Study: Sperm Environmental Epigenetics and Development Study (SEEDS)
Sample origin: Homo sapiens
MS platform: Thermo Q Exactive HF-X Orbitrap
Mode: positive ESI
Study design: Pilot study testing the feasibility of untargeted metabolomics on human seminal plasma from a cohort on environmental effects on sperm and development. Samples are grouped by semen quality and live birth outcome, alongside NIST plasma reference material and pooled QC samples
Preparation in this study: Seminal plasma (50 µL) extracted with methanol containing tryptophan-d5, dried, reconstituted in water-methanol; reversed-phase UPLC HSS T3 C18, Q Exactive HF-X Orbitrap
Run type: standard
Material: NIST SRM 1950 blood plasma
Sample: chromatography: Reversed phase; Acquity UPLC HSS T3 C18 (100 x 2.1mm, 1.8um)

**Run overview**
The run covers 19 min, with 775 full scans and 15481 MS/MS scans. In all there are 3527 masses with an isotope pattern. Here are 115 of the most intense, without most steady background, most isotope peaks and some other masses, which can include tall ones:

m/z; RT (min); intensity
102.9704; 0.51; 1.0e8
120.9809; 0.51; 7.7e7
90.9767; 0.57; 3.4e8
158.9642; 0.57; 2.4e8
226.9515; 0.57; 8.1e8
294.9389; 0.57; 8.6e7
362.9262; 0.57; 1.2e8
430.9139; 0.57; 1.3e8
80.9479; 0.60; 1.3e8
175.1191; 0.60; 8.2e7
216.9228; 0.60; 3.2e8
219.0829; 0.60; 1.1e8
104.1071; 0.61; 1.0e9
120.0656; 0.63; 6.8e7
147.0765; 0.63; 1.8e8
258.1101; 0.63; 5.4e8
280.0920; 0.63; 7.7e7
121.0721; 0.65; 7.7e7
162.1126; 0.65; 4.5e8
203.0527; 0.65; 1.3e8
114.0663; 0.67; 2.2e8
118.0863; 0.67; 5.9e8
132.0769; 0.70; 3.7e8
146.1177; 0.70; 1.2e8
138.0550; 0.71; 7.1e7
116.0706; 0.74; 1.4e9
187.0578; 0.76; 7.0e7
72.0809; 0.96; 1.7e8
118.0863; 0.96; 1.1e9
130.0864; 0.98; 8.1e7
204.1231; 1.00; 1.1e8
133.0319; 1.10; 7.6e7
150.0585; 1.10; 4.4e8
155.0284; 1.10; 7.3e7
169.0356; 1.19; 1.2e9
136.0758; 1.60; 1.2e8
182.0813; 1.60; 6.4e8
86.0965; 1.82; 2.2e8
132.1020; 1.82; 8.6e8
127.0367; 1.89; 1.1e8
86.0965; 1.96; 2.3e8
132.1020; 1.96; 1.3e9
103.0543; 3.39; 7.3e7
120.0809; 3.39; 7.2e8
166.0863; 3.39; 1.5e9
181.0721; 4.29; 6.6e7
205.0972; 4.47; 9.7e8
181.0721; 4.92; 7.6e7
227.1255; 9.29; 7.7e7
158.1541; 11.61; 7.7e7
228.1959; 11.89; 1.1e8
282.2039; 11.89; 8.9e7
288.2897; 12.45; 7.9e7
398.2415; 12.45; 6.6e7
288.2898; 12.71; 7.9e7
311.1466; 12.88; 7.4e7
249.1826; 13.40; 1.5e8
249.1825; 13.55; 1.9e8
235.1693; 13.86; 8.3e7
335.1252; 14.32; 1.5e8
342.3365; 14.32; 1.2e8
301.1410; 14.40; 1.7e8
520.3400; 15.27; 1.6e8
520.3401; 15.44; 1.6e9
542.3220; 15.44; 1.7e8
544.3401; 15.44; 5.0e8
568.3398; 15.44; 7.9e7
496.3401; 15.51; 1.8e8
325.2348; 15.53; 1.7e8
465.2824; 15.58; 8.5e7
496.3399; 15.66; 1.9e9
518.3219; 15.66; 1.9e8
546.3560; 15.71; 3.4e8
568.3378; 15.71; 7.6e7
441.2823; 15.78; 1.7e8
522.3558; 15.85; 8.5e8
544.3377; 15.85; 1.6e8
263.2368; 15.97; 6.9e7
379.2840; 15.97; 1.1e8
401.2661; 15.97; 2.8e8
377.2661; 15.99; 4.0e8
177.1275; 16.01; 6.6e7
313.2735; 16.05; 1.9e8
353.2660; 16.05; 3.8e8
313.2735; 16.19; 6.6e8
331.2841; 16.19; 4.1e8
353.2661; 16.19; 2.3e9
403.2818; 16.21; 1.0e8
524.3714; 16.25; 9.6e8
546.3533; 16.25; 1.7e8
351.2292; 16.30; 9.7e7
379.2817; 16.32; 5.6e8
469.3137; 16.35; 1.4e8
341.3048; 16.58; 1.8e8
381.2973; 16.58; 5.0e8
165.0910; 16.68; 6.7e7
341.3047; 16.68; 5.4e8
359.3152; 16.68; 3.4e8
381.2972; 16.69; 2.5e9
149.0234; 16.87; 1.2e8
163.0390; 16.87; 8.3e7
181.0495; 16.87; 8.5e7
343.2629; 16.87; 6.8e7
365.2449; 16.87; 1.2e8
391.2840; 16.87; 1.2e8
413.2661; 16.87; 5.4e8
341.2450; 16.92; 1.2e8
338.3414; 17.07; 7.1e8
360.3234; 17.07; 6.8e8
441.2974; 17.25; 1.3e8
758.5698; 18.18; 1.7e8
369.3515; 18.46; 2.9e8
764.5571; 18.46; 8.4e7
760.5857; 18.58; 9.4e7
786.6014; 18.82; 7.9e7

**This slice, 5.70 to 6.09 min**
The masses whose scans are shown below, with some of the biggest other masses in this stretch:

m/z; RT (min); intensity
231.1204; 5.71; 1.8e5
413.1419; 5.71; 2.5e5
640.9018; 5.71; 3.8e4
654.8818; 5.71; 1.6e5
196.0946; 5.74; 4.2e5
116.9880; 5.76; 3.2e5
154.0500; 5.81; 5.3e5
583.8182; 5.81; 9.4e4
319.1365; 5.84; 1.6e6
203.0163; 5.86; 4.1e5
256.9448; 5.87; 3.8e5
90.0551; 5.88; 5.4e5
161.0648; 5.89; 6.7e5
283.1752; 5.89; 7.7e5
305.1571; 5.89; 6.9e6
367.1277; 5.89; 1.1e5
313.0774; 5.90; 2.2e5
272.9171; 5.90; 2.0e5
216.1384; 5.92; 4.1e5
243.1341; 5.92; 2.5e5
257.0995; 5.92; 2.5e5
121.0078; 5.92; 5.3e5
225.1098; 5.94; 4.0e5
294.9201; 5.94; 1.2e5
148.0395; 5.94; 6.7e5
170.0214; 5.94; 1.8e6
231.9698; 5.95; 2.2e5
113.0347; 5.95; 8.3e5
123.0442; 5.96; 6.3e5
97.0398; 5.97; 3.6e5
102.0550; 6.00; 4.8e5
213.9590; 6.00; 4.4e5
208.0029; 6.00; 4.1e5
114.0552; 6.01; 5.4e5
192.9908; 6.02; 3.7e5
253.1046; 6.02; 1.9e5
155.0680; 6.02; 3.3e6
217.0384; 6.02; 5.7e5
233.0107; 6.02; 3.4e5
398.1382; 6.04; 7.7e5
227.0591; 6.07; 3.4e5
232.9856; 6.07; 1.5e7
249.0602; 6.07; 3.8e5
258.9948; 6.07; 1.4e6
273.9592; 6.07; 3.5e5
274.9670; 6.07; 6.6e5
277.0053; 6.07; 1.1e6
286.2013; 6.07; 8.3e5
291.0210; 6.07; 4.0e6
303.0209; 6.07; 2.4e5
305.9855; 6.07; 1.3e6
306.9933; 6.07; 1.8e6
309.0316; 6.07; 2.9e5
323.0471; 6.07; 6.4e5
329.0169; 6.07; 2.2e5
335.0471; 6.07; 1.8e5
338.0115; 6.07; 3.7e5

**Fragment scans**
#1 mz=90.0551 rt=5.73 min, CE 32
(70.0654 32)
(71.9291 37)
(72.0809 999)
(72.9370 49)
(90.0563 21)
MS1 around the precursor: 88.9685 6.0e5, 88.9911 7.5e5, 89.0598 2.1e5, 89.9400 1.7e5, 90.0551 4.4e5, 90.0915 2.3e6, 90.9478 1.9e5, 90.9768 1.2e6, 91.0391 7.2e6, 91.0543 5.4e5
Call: Ion formula probably C3H8NO2+. A better scan would help confirm this. Some main peaks are unassigned, so the spectrum may be mixed. The spectrum may be mixed.

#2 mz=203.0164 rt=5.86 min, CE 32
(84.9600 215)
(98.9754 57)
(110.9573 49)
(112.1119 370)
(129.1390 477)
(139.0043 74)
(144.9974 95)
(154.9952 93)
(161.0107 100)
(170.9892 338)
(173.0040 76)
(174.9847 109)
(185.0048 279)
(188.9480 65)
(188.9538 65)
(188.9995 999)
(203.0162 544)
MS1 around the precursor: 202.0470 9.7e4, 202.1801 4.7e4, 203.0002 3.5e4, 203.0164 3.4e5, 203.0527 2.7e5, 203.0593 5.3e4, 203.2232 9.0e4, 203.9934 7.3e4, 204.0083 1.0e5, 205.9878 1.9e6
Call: Ion formula probably C5H8NaO7+. This spectrum alone may not be enough to confirm it. The spectrum may be mixed.

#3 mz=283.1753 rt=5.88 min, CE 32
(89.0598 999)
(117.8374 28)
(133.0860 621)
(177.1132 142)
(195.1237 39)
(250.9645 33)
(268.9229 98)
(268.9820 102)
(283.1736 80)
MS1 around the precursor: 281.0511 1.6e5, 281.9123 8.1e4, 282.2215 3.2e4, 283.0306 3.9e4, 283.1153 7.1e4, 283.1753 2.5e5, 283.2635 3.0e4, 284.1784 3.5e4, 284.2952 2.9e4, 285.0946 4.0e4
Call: [M+H]+ of C12H26O7, probably Hexaethylene glycol, OCCOCCOCCOCCOCCOCCO. Estimated probability 0.82.
Peaks:
m/z 283.1736 C12H27O7+ (precursor)
m/z 177.1132 C8H17O4+ (piece *CCOCCOCCOCCO)
m/z 133.0860 C6H13O3+ (piece *CCOCCOCCO)
m/z 89.0598 C4H9O2+ (piece *CCOCCO)
Possible structures for C12H26O7 [M+H]+ (probability):
Hexaethylene glycol, OCCOCCOCCOCCOCCOCCO: 82%
something else: 18%

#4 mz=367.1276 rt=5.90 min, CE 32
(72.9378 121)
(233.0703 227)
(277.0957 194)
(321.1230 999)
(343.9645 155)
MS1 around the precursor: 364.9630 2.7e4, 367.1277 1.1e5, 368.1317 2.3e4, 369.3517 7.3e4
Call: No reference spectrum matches. Formula candidates: C16H25NaO6P+, score 0.24. Neutral losses: CH2O2 to 321.1230.

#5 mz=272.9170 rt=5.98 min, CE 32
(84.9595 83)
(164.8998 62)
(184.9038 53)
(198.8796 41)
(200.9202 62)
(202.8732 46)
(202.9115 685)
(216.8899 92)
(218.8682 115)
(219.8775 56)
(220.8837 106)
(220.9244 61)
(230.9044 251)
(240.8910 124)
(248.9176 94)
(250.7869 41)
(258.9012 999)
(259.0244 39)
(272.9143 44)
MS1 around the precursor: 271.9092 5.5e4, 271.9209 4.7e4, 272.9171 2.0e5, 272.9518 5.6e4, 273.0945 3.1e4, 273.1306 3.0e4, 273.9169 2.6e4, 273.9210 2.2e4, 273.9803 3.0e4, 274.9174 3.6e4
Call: Reads as inorganic or metal-containing ion. Estimated probability 0.80.

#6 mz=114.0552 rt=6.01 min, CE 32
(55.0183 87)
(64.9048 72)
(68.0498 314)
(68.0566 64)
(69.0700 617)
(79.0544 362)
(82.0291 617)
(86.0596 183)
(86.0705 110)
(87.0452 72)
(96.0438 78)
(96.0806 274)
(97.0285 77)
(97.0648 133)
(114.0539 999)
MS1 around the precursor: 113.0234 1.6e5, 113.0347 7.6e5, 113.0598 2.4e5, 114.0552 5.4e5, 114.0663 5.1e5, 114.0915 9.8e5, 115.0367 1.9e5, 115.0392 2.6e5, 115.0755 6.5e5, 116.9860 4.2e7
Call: C5H8NO2+; most likely C5H7NO2 as [M+H]+. No structure assigned. The spectrum may be mixed.

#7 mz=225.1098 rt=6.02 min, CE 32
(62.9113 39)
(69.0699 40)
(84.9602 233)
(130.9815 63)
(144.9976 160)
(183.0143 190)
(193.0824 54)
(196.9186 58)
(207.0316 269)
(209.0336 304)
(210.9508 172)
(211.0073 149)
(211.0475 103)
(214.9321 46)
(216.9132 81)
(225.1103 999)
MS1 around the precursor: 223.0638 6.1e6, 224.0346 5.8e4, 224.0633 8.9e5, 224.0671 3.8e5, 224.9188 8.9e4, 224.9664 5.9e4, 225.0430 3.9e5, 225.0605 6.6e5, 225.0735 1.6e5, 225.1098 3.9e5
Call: Ion formula probably C10H18NaO4+. This spectrum alone may not be enough to confirm it. The spectrum may be mixed.

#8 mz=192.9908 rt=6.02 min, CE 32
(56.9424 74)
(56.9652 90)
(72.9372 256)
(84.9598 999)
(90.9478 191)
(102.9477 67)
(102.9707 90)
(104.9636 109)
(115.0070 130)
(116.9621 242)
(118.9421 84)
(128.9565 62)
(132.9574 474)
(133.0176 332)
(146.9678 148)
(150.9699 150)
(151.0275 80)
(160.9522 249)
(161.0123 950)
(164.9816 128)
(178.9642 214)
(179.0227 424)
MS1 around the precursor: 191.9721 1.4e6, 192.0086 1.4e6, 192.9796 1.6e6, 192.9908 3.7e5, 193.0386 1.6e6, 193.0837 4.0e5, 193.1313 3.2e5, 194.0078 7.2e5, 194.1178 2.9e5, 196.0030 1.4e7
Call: Reads as inorganic or metal-containing ion. Estimated probability 0.80. The spectrum may be mixed.

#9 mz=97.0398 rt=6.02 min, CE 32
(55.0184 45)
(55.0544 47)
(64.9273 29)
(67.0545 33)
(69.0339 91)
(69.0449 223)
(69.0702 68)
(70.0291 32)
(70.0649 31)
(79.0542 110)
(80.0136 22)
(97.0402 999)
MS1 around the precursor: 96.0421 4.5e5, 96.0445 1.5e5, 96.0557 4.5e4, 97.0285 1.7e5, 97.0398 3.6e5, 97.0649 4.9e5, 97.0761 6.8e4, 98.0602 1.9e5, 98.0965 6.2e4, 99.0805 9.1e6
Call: C4H5N2O+; most likely C4H4N2O as [M+H]+. No structure assigned. The spectrum may be mixed.

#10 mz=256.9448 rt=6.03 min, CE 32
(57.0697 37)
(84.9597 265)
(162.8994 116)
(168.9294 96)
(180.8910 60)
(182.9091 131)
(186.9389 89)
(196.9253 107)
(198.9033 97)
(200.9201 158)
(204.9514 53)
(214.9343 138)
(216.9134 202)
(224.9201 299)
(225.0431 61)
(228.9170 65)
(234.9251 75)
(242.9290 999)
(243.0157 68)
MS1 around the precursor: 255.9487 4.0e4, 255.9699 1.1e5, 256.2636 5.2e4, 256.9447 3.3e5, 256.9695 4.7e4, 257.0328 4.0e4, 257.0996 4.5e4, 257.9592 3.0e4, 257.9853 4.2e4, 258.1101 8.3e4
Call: Reads as inorganic or metal-containing ion. Estimated probability 0.80.

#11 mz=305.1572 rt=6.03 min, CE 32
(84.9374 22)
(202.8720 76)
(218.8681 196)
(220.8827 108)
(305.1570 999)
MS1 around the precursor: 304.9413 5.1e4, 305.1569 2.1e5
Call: Comes out with scan 3, and together they fit one molecule, C12H26O7, as [M+H]+ there and [M+Na]+ here. The ion is then C12H26NaO7+.

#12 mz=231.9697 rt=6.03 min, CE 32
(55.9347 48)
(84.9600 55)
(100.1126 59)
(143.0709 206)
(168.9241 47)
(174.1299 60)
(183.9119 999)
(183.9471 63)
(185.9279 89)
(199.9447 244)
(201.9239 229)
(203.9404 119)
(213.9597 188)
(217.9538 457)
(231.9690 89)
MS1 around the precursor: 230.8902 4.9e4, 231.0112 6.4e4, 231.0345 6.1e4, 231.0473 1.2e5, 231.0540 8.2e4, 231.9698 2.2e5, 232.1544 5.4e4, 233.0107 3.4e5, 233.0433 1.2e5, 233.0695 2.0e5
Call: Reads as inorganic or metal-containing ion. Estimated probability 0.80.

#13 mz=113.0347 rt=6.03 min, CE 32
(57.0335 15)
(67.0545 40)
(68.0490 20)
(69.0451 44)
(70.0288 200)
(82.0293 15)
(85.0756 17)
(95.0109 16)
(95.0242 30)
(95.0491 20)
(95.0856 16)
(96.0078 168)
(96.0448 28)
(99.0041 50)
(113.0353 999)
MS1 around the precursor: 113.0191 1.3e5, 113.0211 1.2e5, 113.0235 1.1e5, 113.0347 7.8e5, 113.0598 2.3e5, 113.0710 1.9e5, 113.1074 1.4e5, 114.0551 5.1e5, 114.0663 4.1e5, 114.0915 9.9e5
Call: [M+H]+ of C4H4N2O2; probably Uracil, O=c1cc[nH]c(=O)[nH]1 or a near isomer. Estimated probability 0.78. The spectrum may be mixed.
Peaks:
m/z 113.0353 C4H5N2O2+ (precursor)
m/z 96.0078 C4H2NO2+
m/z 95.0242 C4H3N2O+
m/z 70.0288 C3H4NO+
m/z 69.0451 C3H5N2+
m/z 57.0335 C3H5O+
Possible structures for C4H4N2O2 [M+H]+ (probability):
Uracil, O=c1cc[nH]c(=O)[nH]1: 39%
something else: 61%

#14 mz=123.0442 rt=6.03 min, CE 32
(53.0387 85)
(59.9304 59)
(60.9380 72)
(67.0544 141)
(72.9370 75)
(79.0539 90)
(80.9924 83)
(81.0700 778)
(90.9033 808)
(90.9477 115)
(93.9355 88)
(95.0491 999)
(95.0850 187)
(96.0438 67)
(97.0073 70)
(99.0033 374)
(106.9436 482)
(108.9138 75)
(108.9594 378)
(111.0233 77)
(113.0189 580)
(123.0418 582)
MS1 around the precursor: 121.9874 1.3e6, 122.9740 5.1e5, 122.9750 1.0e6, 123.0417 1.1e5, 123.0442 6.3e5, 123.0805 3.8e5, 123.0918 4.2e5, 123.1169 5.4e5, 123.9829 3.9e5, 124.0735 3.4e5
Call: Composition C7H7O2+; not identified further. A better scan would help confirm this. The spectrum may be mixed.

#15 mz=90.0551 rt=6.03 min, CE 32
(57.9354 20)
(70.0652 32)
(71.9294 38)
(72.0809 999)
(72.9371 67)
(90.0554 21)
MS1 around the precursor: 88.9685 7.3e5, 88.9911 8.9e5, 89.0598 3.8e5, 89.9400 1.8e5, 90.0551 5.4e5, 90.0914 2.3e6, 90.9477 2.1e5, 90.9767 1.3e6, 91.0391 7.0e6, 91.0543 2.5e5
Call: Ion formula probably C3H8NO2+. Some main peaks are unassigned, so the spectrum may be mixed. The spectrum may be mixed.

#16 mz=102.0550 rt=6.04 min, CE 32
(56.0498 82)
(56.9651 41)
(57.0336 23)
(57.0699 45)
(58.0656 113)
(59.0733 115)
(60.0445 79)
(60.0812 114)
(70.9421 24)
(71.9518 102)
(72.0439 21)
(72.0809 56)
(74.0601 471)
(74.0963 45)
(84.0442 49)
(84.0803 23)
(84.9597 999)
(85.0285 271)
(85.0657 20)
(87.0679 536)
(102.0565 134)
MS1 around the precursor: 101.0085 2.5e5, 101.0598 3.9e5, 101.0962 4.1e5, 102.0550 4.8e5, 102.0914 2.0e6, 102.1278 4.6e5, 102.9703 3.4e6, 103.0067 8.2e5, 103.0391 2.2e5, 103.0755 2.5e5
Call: C4H8NO2+; most likely C4H7NO2 as [M+H]+. No structure assigned. The spectrum may be mixed.

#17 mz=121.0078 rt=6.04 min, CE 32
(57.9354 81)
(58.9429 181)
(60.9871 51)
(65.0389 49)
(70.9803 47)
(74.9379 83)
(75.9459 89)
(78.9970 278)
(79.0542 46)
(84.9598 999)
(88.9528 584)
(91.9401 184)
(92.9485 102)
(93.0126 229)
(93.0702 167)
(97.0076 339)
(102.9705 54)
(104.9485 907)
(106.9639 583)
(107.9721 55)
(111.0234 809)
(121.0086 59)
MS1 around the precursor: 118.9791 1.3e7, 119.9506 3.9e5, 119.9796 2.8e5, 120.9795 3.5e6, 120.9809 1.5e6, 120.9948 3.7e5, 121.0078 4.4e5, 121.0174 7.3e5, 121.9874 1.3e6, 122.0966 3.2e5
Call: Reads as inorganic or metal-containing ion. Estimated probability 0.80. The spectrum may be mixed.

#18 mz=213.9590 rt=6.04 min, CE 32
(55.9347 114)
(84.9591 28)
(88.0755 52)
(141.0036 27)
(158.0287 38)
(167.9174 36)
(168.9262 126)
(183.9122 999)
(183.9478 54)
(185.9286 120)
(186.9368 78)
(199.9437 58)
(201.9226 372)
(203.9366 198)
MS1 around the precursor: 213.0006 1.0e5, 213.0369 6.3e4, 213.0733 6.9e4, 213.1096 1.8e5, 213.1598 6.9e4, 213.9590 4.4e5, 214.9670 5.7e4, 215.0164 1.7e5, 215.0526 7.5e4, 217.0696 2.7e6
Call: Reads as inorganic or metal-containing ion. Estimated probability 0.80.

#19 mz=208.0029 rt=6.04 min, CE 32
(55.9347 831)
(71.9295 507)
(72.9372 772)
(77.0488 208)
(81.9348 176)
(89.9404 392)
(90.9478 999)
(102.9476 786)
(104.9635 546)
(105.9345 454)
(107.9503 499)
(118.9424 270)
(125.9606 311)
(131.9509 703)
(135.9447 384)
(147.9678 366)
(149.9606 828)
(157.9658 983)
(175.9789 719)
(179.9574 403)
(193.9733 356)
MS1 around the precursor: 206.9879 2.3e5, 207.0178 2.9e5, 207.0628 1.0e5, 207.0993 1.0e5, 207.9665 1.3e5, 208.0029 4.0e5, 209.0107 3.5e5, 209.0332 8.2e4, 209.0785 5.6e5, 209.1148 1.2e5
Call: Reads as inorganic or metal-containing ion. Estimated probability 0.80.

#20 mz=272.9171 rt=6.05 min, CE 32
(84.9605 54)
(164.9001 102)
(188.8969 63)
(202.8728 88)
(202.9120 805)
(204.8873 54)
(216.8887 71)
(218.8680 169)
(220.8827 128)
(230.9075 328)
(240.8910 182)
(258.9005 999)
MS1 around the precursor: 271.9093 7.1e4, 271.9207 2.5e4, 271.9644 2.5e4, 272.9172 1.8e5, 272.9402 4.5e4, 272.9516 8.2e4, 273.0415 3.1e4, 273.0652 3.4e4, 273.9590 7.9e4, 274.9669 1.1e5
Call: Reads as inorganic or metal-containing ion. Estimated probability 0.80. The spectrum may be mixed.

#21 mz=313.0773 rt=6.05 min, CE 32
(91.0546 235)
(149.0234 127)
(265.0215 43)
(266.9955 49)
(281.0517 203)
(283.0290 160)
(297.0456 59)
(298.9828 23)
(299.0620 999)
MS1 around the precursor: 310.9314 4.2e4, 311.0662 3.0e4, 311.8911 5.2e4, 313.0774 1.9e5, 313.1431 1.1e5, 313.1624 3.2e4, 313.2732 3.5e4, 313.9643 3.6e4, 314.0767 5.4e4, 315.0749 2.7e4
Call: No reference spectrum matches. No formula scored well. Neutral losses: CH4O to 281.0517. By mass alone: 91.0546 C7H7+. Possible markers: 91.0546 (benzyl or tropylium).

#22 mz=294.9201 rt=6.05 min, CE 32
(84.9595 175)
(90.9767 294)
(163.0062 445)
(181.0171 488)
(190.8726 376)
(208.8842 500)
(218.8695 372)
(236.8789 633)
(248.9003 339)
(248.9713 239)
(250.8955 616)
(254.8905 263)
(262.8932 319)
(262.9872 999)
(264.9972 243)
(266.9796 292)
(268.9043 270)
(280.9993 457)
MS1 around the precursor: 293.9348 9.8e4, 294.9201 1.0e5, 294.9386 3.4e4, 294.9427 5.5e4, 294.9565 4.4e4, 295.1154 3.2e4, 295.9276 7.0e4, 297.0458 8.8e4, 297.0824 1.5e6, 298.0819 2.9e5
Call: Reads as inorganic or metal-containing ion. Estimated probability 0.65. The spectrum may be mixed.

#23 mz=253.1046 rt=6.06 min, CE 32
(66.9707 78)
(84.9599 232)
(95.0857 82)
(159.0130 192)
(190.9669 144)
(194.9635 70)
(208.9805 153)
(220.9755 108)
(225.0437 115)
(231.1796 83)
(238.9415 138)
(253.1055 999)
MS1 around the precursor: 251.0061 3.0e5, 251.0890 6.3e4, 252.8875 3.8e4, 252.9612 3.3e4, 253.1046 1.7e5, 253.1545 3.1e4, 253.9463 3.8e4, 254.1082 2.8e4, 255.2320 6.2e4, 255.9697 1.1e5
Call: Reads as inorganic or metal-containing ion. A better scan would help confirm this. Estimated probability 0.78.

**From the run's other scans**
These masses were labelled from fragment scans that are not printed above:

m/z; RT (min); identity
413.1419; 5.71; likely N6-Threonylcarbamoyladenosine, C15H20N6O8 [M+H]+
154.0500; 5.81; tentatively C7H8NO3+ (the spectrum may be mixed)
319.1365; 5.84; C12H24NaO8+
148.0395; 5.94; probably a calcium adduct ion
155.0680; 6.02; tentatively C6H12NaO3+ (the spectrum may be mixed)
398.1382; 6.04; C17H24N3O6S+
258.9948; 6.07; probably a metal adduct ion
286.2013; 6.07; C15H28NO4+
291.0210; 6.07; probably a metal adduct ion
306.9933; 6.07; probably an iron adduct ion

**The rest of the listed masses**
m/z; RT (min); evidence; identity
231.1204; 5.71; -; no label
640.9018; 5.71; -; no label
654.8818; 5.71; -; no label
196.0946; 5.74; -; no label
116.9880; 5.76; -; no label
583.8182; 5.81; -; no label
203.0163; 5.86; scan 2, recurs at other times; tentatively C5H8NaO7+ (the spectrum may be mixed) (perhaps background, or a peak's tail)
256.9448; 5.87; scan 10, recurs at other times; probably an inorganic or metal-containing ion (perhaps background, or a peak's tail)
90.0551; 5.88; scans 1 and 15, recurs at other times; tentatively C3H8NO2+ (the spectrum may be mixed) (perhaps background, or a peak's tail)
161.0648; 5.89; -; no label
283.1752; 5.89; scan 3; likely Hexaethylene glycol, C12H26O7 [M+H]+, usually a lab contaminant
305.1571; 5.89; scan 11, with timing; probably [M+Na]+ of the molecule that gives 283.1752 (likely Hexaethylene glycol), usually a lab contaminant
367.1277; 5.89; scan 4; no label
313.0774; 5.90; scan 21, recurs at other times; no label (perhaps background, or a peak's tail)
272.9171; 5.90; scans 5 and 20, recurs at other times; probably an inorganic or metal-containing ion (perhaps background, or a peak's tail)
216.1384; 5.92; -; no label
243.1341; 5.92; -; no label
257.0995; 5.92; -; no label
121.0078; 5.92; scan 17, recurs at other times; probably an inorganic or metal-containing ion (perhaps background, or a peak's tail)
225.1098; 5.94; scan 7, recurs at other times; tentatively C10H18NaO4+ (the spectrum may be mixed) (perhaps background, or a peak's tail)
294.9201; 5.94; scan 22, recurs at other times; probably an inorganic or metal-containing ion (perhaps background, or a peak's tail)
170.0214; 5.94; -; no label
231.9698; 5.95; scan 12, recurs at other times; probably an inorganic or metal-containing ion (perhaps background, or a peak's tail)
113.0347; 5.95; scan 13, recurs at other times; likely Uracil or an isomer, C4H4N2O2 [M+H]+ (the spectrum may be mixed) (perhaps background, or a peak's tail)
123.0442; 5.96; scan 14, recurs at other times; probably C7H7O2+ (the spectrum may be mixed) (perhaps background, or a peak's tail)
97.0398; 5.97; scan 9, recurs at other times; probably C4H4N2O [M+H]+ (the spectrum may be mixed) (perhaps background, or a peak's tail)
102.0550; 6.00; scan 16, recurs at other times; probably C4H7NO2 [M+H]+ (the spectrum may be mixed) (perhaps background, or a peak's tail)
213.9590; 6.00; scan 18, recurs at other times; probably an inorganic or metal-containing ion (perhaps background, or a peak's tail)
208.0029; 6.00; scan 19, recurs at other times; probably an inorganic or metal-containing ion (perhaps background, or a peak's tail)
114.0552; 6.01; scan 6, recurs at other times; probably C5H7NO2 [M+H]+ (the spectrum may be mixed) (perhaps background, or a peak's tail)
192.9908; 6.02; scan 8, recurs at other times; probably an inorganic or metal-containing ion (perhaps background, or a peak's tail)
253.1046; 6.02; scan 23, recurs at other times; probably an inorganic or metal-containing ion (perhaps background, or a peak's tail)
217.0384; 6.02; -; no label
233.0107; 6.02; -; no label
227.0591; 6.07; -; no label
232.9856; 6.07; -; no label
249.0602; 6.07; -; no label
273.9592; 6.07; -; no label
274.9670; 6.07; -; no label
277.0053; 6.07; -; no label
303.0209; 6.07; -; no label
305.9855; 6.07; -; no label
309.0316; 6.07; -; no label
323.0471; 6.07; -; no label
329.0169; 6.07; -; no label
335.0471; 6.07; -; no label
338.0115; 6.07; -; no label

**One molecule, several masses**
- At 5.89 min, 2 masses probably come from one molecule, likely Hexaethylene glycol (C12H26O7), usually a lab contaminant: 283.1752 [M+H]+ and 305.1571 [M+Na]+.